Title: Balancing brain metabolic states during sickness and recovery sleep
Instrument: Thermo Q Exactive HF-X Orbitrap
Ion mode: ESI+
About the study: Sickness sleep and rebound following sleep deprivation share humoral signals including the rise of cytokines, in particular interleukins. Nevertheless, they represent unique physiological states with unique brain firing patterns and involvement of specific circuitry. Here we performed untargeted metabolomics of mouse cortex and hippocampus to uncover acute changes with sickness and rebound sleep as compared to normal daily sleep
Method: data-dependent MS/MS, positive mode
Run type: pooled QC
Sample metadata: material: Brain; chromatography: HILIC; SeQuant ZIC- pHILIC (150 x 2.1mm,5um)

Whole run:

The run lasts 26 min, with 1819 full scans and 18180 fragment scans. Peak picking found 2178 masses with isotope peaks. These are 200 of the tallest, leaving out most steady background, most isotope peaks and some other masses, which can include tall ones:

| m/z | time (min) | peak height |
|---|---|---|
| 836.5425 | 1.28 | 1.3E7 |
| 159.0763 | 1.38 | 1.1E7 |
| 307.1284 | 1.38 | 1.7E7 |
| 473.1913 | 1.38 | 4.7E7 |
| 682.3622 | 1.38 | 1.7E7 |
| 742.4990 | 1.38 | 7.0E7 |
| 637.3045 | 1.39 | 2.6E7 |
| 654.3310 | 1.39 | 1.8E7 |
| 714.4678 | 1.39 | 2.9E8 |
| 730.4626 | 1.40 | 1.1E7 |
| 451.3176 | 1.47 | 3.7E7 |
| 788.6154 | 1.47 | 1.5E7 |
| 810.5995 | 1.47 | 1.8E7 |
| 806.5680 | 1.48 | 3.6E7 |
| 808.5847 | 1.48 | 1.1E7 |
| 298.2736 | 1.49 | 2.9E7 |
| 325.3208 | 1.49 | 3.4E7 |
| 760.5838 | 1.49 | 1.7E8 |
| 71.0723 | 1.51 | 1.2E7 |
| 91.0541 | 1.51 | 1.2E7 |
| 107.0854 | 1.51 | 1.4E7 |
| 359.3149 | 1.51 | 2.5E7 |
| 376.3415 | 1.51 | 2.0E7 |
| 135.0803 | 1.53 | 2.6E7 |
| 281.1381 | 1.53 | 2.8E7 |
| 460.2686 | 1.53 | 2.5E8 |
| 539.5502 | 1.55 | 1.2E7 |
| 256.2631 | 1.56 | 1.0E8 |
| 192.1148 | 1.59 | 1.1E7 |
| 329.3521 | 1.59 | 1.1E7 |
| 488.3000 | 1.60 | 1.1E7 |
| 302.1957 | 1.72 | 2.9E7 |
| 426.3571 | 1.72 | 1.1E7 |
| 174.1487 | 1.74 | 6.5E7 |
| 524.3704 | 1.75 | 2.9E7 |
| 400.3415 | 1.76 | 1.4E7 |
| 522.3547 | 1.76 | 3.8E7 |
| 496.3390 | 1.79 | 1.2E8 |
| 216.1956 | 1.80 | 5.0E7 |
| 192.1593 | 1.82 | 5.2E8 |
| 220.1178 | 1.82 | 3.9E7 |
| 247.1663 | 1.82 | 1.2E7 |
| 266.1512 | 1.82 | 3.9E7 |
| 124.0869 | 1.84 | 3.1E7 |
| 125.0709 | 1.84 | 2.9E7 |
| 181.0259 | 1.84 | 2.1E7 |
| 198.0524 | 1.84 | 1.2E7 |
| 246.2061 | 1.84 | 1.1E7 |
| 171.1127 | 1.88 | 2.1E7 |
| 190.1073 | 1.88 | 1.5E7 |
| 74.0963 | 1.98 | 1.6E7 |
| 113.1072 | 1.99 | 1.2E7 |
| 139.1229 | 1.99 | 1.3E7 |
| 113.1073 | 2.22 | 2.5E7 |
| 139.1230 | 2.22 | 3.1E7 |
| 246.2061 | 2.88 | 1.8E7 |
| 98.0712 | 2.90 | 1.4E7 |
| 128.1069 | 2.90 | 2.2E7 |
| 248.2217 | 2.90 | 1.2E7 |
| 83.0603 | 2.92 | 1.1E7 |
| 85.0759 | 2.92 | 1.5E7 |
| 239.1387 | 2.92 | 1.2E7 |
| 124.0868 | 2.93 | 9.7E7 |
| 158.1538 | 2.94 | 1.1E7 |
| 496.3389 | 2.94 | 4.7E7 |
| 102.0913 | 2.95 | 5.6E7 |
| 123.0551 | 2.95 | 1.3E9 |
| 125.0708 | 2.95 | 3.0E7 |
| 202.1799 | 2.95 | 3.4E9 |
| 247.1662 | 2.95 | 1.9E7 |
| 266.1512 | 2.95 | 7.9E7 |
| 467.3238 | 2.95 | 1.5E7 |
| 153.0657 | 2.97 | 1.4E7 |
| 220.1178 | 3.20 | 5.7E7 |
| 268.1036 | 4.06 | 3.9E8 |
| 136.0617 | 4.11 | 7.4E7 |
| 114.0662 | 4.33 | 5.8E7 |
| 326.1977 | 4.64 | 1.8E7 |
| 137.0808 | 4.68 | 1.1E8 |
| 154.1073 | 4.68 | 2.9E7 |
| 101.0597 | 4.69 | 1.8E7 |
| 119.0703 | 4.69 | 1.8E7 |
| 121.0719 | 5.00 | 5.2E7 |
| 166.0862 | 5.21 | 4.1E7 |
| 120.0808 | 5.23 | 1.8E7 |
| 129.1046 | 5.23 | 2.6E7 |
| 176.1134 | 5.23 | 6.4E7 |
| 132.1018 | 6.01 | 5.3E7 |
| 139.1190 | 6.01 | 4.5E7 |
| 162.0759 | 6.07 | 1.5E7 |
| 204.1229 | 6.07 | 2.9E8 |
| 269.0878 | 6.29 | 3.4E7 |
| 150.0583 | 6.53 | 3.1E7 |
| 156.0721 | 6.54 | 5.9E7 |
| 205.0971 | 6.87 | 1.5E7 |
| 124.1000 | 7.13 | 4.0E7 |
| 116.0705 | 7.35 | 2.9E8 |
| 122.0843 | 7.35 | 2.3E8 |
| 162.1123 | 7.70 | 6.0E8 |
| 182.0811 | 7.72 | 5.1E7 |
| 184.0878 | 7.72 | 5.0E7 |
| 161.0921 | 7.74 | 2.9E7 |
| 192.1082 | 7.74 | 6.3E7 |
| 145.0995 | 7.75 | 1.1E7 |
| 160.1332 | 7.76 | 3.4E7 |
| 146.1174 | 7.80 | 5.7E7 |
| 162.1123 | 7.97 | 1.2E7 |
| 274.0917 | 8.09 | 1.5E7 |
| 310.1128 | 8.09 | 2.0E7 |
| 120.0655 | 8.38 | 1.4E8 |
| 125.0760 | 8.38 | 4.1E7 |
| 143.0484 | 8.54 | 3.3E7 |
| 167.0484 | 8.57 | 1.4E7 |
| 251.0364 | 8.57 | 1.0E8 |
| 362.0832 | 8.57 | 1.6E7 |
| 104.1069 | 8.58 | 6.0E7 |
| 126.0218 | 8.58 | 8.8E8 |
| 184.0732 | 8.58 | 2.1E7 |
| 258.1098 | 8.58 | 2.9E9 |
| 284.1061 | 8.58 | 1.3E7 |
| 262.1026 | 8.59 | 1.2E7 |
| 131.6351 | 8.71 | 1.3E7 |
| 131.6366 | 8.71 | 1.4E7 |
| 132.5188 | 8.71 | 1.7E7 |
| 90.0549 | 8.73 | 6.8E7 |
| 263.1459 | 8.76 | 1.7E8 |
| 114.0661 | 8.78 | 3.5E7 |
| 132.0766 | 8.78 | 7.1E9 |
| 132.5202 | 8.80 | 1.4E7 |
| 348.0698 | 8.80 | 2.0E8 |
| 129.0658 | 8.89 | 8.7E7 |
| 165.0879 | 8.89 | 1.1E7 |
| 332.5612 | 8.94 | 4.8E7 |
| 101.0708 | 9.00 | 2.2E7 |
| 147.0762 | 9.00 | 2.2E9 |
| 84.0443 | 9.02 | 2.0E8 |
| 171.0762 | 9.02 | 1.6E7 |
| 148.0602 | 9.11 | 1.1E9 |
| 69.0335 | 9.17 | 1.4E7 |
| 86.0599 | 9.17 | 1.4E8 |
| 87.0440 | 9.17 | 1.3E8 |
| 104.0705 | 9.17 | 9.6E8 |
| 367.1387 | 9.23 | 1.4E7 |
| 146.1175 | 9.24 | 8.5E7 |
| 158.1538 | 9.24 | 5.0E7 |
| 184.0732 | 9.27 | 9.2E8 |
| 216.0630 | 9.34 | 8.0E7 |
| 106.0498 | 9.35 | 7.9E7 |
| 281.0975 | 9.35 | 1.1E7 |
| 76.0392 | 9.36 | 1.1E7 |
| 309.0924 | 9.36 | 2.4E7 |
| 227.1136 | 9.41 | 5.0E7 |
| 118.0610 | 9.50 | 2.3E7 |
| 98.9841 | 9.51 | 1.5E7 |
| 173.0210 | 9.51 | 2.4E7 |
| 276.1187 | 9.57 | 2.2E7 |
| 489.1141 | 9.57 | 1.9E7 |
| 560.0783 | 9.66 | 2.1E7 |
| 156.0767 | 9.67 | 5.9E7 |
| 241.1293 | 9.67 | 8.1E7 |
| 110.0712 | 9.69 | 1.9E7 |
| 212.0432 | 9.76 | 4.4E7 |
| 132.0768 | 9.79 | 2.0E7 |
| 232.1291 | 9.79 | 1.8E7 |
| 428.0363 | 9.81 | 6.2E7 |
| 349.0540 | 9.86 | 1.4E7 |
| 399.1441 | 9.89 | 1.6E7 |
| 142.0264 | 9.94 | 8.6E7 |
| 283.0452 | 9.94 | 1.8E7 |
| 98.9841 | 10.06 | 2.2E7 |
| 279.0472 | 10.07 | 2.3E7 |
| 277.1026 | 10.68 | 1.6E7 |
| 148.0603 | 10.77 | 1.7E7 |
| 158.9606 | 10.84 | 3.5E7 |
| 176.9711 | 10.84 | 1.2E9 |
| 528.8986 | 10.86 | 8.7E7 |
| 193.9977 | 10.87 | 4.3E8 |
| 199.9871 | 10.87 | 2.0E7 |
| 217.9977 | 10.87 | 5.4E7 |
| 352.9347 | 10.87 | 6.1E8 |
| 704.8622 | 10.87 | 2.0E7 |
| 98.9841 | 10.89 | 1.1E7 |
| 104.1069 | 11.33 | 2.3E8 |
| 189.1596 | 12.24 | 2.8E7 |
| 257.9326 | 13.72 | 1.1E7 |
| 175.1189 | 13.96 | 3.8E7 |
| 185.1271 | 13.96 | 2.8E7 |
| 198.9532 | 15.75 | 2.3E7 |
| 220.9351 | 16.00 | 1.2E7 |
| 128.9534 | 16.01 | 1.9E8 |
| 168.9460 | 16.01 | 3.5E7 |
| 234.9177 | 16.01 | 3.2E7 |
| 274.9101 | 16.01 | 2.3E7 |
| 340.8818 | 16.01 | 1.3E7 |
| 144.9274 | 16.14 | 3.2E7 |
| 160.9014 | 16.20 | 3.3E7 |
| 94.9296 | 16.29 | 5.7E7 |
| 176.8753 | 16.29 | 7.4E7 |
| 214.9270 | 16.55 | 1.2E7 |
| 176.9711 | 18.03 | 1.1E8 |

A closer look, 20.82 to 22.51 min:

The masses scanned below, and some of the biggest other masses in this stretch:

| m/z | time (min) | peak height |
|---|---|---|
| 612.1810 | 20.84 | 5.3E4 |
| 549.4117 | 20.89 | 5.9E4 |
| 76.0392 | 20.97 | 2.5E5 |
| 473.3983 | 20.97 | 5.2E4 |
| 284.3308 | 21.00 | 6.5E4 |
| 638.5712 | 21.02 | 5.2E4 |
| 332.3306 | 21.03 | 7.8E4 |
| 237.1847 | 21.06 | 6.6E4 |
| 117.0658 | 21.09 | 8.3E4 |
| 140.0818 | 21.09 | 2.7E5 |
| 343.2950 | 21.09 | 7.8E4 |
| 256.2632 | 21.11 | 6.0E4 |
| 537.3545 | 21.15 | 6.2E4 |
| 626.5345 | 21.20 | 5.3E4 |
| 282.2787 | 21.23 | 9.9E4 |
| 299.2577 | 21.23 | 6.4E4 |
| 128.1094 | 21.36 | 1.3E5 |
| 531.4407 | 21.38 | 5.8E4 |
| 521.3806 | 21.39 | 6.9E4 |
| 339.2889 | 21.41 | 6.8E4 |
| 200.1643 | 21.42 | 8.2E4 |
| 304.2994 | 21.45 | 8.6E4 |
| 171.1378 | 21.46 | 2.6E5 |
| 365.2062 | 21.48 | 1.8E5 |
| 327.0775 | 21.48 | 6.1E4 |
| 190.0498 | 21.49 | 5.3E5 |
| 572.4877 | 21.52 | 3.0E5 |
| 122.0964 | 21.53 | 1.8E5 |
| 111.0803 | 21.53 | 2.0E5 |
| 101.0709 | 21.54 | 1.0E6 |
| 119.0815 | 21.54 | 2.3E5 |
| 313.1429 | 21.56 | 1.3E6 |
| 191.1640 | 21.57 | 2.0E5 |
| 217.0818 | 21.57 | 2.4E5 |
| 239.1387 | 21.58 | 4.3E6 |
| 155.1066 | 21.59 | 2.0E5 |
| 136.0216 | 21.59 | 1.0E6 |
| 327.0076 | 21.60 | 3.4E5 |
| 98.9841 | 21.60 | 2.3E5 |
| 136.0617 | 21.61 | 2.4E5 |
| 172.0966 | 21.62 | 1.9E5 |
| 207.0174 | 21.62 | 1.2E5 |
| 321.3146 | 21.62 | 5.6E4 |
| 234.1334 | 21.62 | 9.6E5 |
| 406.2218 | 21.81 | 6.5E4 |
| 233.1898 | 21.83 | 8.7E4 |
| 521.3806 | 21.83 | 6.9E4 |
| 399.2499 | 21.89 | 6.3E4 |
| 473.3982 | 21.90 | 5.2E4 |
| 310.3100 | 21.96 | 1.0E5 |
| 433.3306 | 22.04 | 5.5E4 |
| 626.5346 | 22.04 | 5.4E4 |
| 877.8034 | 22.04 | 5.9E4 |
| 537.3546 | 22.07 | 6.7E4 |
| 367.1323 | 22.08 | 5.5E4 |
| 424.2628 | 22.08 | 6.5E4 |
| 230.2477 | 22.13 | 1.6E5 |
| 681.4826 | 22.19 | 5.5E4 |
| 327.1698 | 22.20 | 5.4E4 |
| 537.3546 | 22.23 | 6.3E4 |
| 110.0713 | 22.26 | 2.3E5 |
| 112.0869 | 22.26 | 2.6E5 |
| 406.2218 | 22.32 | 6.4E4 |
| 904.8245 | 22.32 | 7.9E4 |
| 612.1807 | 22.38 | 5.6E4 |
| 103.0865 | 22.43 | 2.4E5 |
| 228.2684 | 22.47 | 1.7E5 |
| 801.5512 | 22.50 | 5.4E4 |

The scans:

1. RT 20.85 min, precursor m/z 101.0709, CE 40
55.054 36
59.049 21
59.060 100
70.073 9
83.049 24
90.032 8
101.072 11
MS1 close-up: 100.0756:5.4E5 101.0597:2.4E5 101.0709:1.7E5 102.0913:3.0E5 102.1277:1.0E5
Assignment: Mass differences fit C2H2O to 59.060. Fragments with one fitting formula: 59.060 C2H7N2+, 59.049 C3H7O+, 55.054 C4H7+. Formula candidates: C4H9N2O+ 0.46. The spectrum may be mixed.

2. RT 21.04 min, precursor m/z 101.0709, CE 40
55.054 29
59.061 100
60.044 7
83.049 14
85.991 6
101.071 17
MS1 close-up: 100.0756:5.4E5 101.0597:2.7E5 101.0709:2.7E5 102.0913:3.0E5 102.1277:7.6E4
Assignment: Likely formula C4H8N2O ([M+H]+, ion C4H9N2O+). (p = 0.96).
Peak assignments: 101.071 = precursor; 60.044 = C2H6NO+ loss of C2H3N; 59.061 = C2H7N2+ loss of C2H2O

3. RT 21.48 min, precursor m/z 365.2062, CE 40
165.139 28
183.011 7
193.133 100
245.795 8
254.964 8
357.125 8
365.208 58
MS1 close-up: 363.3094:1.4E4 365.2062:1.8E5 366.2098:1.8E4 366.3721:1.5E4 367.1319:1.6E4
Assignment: Fragments with one fitting formula: 165.139 C10H17N2+. Formula candidates: C19H29N2O5+ 0.10.

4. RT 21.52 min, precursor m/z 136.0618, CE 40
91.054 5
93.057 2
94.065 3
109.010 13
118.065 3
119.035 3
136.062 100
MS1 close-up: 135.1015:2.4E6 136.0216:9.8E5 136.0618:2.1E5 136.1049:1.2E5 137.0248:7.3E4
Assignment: Ion formula C5H6N5+; adduct and structure open. This scan alone may not settle the call. The spectrum may be mixed.

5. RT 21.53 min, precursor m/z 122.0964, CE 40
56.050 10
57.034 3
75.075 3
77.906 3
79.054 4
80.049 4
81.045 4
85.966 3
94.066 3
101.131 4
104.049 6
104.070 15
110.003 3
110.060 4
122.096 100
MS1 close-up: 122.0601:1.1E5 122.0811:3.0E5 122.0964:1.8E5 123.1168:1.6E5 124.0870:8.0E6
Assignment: Ion formula C8H12N+; adduct and structure open. This ion alone may not settle the call. The spectrum may be mixed.

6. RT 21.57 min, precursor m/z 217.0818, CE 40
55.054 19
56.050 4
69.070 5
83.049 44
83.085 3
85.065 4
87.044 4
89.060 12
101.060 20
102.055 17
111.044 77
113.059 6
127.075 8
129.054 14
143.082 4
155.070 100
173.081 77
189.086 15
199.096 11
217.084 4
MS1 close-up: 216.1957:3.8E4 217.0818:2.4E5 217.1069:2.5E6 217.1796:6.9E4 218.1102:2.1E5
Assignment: Likely formula C8H12N2O5 ([M+H]+, ion C8H13N2O5+). (p = 0.87) Likely class: Carboxylic acids and derivatives. The spectrum may be mixed.
Peak assignments: 217.084 = precursor; 189.086 = C7H13N2O4+ loss of CO; 143.082 = C6H11N2O2+ loss of C2H2O3; 129.054 = C6H9O3+ loss of C2H4N2O2; 127.075 = C7H11O2+ loss of CH2N2O3; 113.059 = C6H9O2+; 111.044 = C6H7O2+; 102.055 = C4H8NO2+; 101.060 = C5H9O2+; 89.060 = C4H9O2+; 87.044 = C4H7O2+; 83.049 = C5H7O+; 69.070 = C5H9+; 56.050 = C3H6N+; 55.054 = C4H7+

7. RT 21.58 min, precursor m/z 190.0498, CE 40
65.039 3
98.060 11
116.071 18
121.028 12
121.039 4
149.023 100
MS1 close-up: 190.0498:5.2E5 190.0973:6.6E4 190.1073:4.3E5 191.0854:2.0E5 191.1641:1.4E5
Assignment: Ion formula probably C10H8NO3+. (p = 0.86) The spectrum may be mixed.
Peak assignments: 149.023 = C8H5O3+ loss of C2H3N; 121.028 = C7H5O2+ loss of C3H3NO

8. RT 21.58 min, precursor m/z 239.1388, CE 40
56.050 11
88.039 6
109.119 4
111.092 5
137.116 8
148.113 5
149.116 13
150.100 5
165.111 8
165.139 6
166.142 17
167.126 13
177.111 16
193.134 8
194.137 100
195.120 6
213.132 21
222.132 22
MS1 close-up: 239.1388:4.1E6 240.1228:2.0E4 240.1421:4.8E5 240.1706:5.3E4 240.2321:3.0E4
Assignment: Ion formula probably C12H19N2O3+. This spectrum alone may not be enough to confirm it. Much of the strong signal is not assigned to this ion.

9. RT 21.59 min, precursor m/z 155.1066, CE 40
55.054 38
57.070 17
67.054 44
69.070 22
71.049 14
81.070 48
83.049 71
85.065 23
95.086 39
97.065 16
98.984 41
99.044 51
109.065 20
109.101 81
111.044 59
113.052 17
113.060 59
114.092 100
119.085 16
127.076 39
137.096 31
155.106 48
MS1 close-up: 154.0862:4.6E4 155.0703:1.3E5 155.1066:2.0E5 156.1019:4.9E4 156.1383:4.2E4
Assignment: Likely formula C9H14O2 ([M+H]+, ion C9H15O2+). (p = 0.89).
Peak assignments: 155.106 = precursor; 137.096 = C9H13O+ loss of H2O; 127.076 = C7H11O2+ loss of C2H4; 119.085 = C9H11+ loss of 2 H2O; 113.060 = C6H9O2+ loss of C3H6; 111.044 = C6H7O2+ loss of C3H8; 109.101 = C8H13+ loss of CH2O2; 109.065 = C7H9O+ loss of C2H6O; 99.044 = C5H7O2+ loss of C4H8; 97.065 = C6H9O+ loss of C3H6O; 95.086 = C7H11+ loss of C2H4O2; 85.065 = C5H9O+ loss of C4H6O; 83.049 = C5H7O+ loss of C4H8O; 81.070 = C6H9+ loss of C3H6O2; 71.049 = C4H7O+ loss of C5H8O; 69.070 = C5H9+ loss of C4H6O2; 67.054 = C5H7+ loss of C4H8O2; 57.070 = C4H9+ loss of C5H6O2; 55.054 = C4H7+

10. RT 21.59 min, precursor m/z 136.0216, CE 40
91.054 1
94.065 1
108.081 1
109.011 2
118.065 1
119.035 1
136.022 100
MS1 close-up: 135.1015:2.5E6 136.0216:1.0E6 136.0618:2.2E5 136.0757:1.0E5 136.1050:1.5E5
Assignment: Ion formula C7H6NS+; adduct and structure open.

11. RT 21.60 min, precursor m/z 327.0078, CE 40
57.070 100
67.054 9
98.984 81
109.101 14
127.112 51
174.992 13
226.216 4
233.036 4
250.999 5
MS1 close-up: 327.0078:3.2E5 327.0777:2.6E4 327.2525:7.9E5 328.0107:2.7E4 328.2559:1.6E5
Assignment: Ion formula probably C9H19Cl3O4P+. (p = 0.62) The spectrum may be mixed.
Peak assignments: 127.112 = C8H15O+; 109.101 = C8H13+; 67.054 = C5H7+; 57.070 = C4H9+

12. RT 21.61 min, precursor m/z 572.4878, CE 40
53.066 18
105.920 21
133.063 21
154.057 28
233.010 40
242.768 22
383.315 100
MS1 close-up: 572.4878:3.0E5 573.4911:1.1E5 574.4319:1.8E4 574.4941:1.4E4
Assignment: Ion formula probably C33H66NO6+.

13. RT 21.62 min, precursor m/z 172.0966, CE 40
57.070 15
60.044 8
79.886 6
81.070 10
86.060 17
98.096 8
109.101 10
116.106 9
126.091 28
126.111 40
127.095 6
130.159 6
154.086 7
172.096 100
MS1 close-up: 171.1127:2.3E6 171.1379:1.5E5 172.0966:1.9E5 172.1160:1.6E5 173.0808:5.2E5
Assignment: Ion formula C8H14NO3+; adduct and structure open. (p = 0.99) The spectrum may be mixed.
Peak assignments: 172.096 = precursor; 154.086 = C8H12NO2+ loss of H2O; 126.091 = C7H12NO+ loss of CH2O2; 116.106 = C6H14NO+ loss of C2O2; 98.096 = C6H12N+ loss of C2H2O3; 86.060 = C4H8NO+ loss of C4H6O2; 81.070 = C6H9+ loss of C2H5NO3; 60.044 = C2H6NO+; 57.070 = C4H9+

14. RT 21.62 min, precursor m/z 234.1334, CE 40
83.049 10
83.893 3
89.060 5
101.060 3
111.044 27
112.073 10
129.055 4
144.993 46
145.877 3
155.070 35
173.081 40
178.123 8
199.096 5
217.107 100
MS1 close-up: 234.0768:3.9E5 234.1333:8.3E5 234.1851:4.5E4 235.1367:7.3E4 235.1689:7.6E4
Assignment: [M+NH4]+ of C10H16O5; probably Lactone G (AA-DEG), O=C1CCCCC(=O)OCCOCCO1 or a near isomer. (p = 0.81).
Peak assignments: 217.107 = C10H17O5+ loss of NH3; 199.096 = C10H15O4+ loss of H2O + NH3; 173.081 = C8H13O4+ loss of C2H7NO; 155.070 = C8H11O3+; 111.044 = C6H7O2+; 89.060 = C4H9O2+; 83.049 = C5H7O+
Possible structures for C10H16O5 [M+NH4]+ (probability): Lactone G (AA-DEG), O=C1CCCCC(=O)OCCOCCO1: 43%; something else: 57%

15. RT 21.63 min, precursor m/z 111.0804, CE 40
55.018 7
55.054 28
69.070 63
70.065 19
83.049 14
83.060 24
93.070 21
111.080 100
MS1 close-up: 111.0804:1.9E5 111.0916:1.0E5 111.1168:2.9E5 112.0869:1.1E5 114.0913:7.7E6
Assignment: Mass differences fit H2O to 93.070, C2H2O to 69.070. Fragments with one fitting formula: 93.070 C7H9+, 83.060 C4H7N2+, 83.049 C5H7O+, 70.065 C4H8N+, 69.070 C5H9+, 55.054 C4H7+, 55.018 C3H3O+. Commonly read as 70.065 (proline immonium), though other structures fit. The spectrum may be mixed.

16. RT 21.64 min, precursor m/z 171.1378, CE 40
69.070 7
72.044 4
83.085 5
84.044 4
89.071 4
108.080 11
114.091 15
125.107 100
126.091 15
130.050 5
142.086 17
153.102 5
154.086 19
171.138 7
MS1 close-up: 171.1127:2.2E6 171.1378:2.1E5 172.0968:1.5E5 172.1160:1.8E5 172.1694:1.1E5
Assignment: Ion formula probably C10H19O2+. The spectrum may be mixed.

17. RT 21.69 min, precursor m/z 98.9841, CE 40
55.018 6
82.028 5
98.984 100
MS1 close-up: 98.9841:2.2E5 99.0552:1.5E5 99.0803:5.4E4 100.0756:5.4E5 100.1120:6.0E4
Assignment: Ion formula probably C2H4KO2+. Possibly formed in the source. The spectrum may be mixed.

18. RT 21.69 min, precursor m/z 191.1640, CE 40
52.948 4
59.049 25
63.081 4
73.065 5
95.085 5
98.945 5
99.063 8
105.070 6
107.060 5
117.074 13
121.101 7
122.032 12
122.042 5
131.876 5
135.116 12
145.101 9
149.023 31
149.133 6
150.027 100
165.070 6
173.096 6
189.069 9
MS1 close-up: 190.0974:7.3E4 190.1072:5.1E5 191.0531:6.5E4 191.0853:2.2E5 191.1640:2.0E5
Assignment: Ion formula probably C10H23O3+. This spectrum alone may not be enough to confirm it. The spectrum may be mixed.

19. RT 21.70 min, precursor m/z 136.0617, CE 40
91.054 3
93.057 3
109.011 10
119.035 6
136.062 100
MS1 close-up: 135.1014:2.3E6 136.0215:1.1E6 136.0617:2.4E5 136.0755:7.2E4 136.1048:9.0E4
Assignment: Ion formula C5H6N5+; adduct and structure open. The spectrum may be mixed.

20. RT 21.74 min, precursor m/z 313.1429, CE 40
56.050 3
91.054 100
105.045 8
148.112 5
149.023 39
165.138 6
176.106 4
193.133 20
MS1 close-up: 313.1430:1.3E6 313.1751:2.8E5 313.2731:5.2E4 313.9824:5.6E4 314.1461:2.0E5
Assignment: Fragments with one fitting formula: 165.138 C10H17N2+, 105.045 C6H5N2+, 91.054 C7H7+. Commonly read as 91.054 (benzyl or tropylium), though other structures fit.

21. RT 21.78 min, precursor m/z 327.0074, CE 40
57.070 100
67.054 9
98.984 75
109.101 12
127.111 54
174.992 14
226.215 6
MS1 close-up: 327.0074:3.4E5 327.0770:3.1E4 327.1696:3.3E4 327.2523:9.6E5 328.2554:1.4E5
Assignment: Ion formula probably C9H19Cl3O4P+. (p = 0.62) The spectrum may be mixed.
Peak assignments: 127.111 = C8H15O+; 109.101 = C8H13+; 67.054 = C5H7+; 57.070 = C4H9+

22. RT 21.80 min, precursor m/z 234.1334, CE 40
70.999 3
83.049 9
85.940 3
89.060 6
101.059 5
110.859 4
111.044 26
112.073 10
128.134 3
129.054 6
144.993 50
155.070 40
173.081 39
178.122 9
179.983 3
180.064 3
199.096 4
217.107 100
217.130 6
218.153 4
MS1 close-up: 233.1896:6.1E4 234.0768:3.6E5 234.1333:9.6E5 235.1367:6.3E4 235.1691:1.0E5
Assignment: [M+NH4]+ of C10H16O5; probably Lactone G (AA-DEG), O=C1CCCCC(=O)OCCOCCO1 or a near isomer. (p = 0.80).
Peak assignments: 217.107 = C10H17O5+ loss of NH3; 199.096 = C10H15O4+ loss of H2O + NH3; 173.081 = C8H13O4+ loss of C2H7NO; 155.070 = C8H11O3+; 129.054 = C6H9O3+; 111.044 = C6H7O2+; 101.059 = C5H9O2+; 89.060 = C4H9O2+; 83.049 = C5H7O+
Possible structures for C10H16O5 [M+NH4]+ (probability): Lactone G (AA-DEG), O=C1CCCCC(=O)OCCOCCO1: 43%; something else: 57%

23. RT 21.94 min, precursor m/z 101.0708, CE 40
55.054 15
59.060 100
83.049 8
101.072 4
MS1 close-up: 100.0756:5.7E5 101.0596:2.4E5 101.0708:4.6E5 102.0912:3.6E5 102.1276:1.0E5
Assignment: Likely formula C4H8N2O ([M+H]+, ion C4H9N2O+). (p = 0.98).
Peak assignments: 101.072 = precursor; 59.060 = C2H7N2+ loss of C2H2O

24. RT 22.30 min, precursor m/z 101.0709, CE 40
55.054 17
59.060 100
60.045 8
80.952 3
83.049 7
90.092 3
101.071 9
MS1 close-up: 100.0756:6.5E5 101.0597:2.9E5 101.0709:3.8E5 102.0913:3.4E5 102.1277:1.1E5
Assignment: Likely formula C4H8N2O ([M+H]+, ion C4H9N2O+). (p = 0.96).
Peak assignments: 101.071 = precursor; 60.045 = C2H6NO+ loss of C2H3N; 59.060 = C2H7N2+ loss of C2H2O

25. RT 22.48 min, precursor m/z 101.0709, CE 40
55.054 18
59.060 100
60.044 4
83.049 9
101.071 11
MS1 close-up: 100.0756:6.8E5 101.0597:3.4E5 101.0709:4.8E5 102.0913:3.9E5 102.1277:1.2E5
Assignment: Likely formula C4H8N2O ([M+H]+, ion C4H9N2O+). (p = 0.97).
Peak assignments: 101.071 = precursor; 59.060 = C2H7N2+ loss of C2H2O

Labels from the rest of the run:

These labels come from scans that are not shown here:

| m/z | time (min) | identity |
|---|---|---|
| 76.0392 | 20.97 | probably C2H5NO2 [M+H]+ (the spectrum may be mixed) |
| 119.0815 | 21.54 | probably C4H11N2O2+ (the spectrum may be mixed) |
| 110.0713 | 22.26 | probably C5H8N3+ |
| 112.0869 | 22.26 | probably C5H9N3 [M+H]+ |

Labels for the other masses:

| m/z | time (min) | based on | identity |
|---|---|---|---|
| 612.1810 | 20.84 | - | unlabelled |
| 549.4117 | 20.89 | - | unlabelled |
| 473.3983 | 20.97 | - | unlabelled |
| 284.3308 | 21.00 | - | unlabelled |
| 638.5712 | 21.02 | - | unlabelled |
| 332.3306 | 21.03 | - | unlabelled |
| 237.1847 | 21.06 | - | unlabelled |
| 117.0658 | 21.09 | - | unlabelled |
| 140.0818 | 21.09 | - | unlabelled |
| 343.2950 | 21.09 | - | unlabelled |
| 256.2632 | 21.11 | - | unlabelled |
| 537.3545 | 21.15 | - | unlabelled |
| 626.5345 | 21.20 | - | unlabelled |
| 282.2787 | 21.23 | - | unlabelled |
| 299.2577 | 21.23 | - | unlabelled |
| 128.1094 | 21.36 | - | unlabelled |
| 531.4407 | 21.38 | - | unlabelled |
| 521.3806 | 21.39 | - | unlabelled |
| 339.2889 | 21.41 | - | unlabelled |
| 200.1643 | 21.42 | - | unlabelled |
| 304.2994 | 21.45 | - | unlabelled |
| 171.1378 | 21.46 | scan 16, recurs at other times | tentatively C10H19O2+ (the spectrum may be mixed) (perhaps background, or a peak's tail) |
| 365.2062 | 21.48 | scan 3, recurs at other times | unlabelled (perhaps background, or a peak's tail) |
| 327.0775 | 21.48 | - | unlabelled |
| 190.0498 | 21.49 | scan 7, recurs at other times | tentatively C10H8NO3+ (the spectrum may be mixed) (perhaps background, or a peak's tail) |
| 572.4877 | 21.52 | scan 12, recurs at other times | tentatively C33H66NO6+ (perhaps background, or a peak's tail) |
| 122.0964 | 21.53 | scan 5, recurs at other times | probably C8H12N+ (the spectrum may be mixed) (perhaps background, or a peak's tail) |
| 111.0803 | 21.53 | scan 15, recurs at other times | unlabelled (perhaps background, or a peak's tail) |
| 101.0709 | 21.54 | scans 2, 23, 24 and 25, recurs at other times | probably C4H8N2O [M+H]+ (perhaps background, or a peak's tail) |
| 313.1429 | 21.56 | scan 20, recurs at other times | unlabelled (perhaps background, or a peak's tail) |
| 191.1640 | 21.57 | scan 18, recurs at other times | tentatively C10H23O3+ (the spectrum may be mixed) (perhaps background, or a peak's tail) |
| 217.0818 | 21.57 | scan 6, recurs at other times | probably C8H12N2O5 [M+H]+ (the spectrum may be mixed) (perhaps background, or a peak's tail) |
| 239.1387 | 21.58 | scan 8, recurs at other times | tentatively C12H19N2O3+ (the spectrum may be mixed) (perhaps background, or a peak's tail) |
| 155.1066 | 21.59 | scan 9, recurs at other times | probably C9H14O2 [M+H]+ (perhaps background, or a peak's tail) |
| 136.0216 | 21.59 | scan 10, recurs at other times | probably C7H6NS+ (perhaps background, or a peak's tail) |
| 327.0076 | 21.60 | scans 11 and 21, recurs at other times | tentatively C9H19Cl3O4P+ (the spectrum may be mixed) (perhaps background, or a peak's tail) |
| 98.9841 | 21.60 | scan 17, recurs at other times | tentatively C2H4KO2+ (the spectrum may be mixed) (perhaps background, or a peak's tail) |
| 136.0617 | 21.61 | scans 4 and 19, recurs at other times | probably C5H6N5+ (the spectrum may be mixed) (perhaps background, or a peak's tail) |
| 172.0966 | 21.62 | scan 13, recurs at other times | C8H14NO3+ (the spectrum may be mixed) (perhaps background, or a peak's tail) |
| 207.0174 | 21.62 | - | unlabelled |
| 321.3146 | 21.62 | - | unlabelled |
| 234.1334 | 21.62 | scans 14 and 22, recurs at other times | likely Lactone G (AA-DEG) or an isomer, C10H16O5 [M+NH4]+, usually a lab contaminant (perhaps background, or a peak's tail) |
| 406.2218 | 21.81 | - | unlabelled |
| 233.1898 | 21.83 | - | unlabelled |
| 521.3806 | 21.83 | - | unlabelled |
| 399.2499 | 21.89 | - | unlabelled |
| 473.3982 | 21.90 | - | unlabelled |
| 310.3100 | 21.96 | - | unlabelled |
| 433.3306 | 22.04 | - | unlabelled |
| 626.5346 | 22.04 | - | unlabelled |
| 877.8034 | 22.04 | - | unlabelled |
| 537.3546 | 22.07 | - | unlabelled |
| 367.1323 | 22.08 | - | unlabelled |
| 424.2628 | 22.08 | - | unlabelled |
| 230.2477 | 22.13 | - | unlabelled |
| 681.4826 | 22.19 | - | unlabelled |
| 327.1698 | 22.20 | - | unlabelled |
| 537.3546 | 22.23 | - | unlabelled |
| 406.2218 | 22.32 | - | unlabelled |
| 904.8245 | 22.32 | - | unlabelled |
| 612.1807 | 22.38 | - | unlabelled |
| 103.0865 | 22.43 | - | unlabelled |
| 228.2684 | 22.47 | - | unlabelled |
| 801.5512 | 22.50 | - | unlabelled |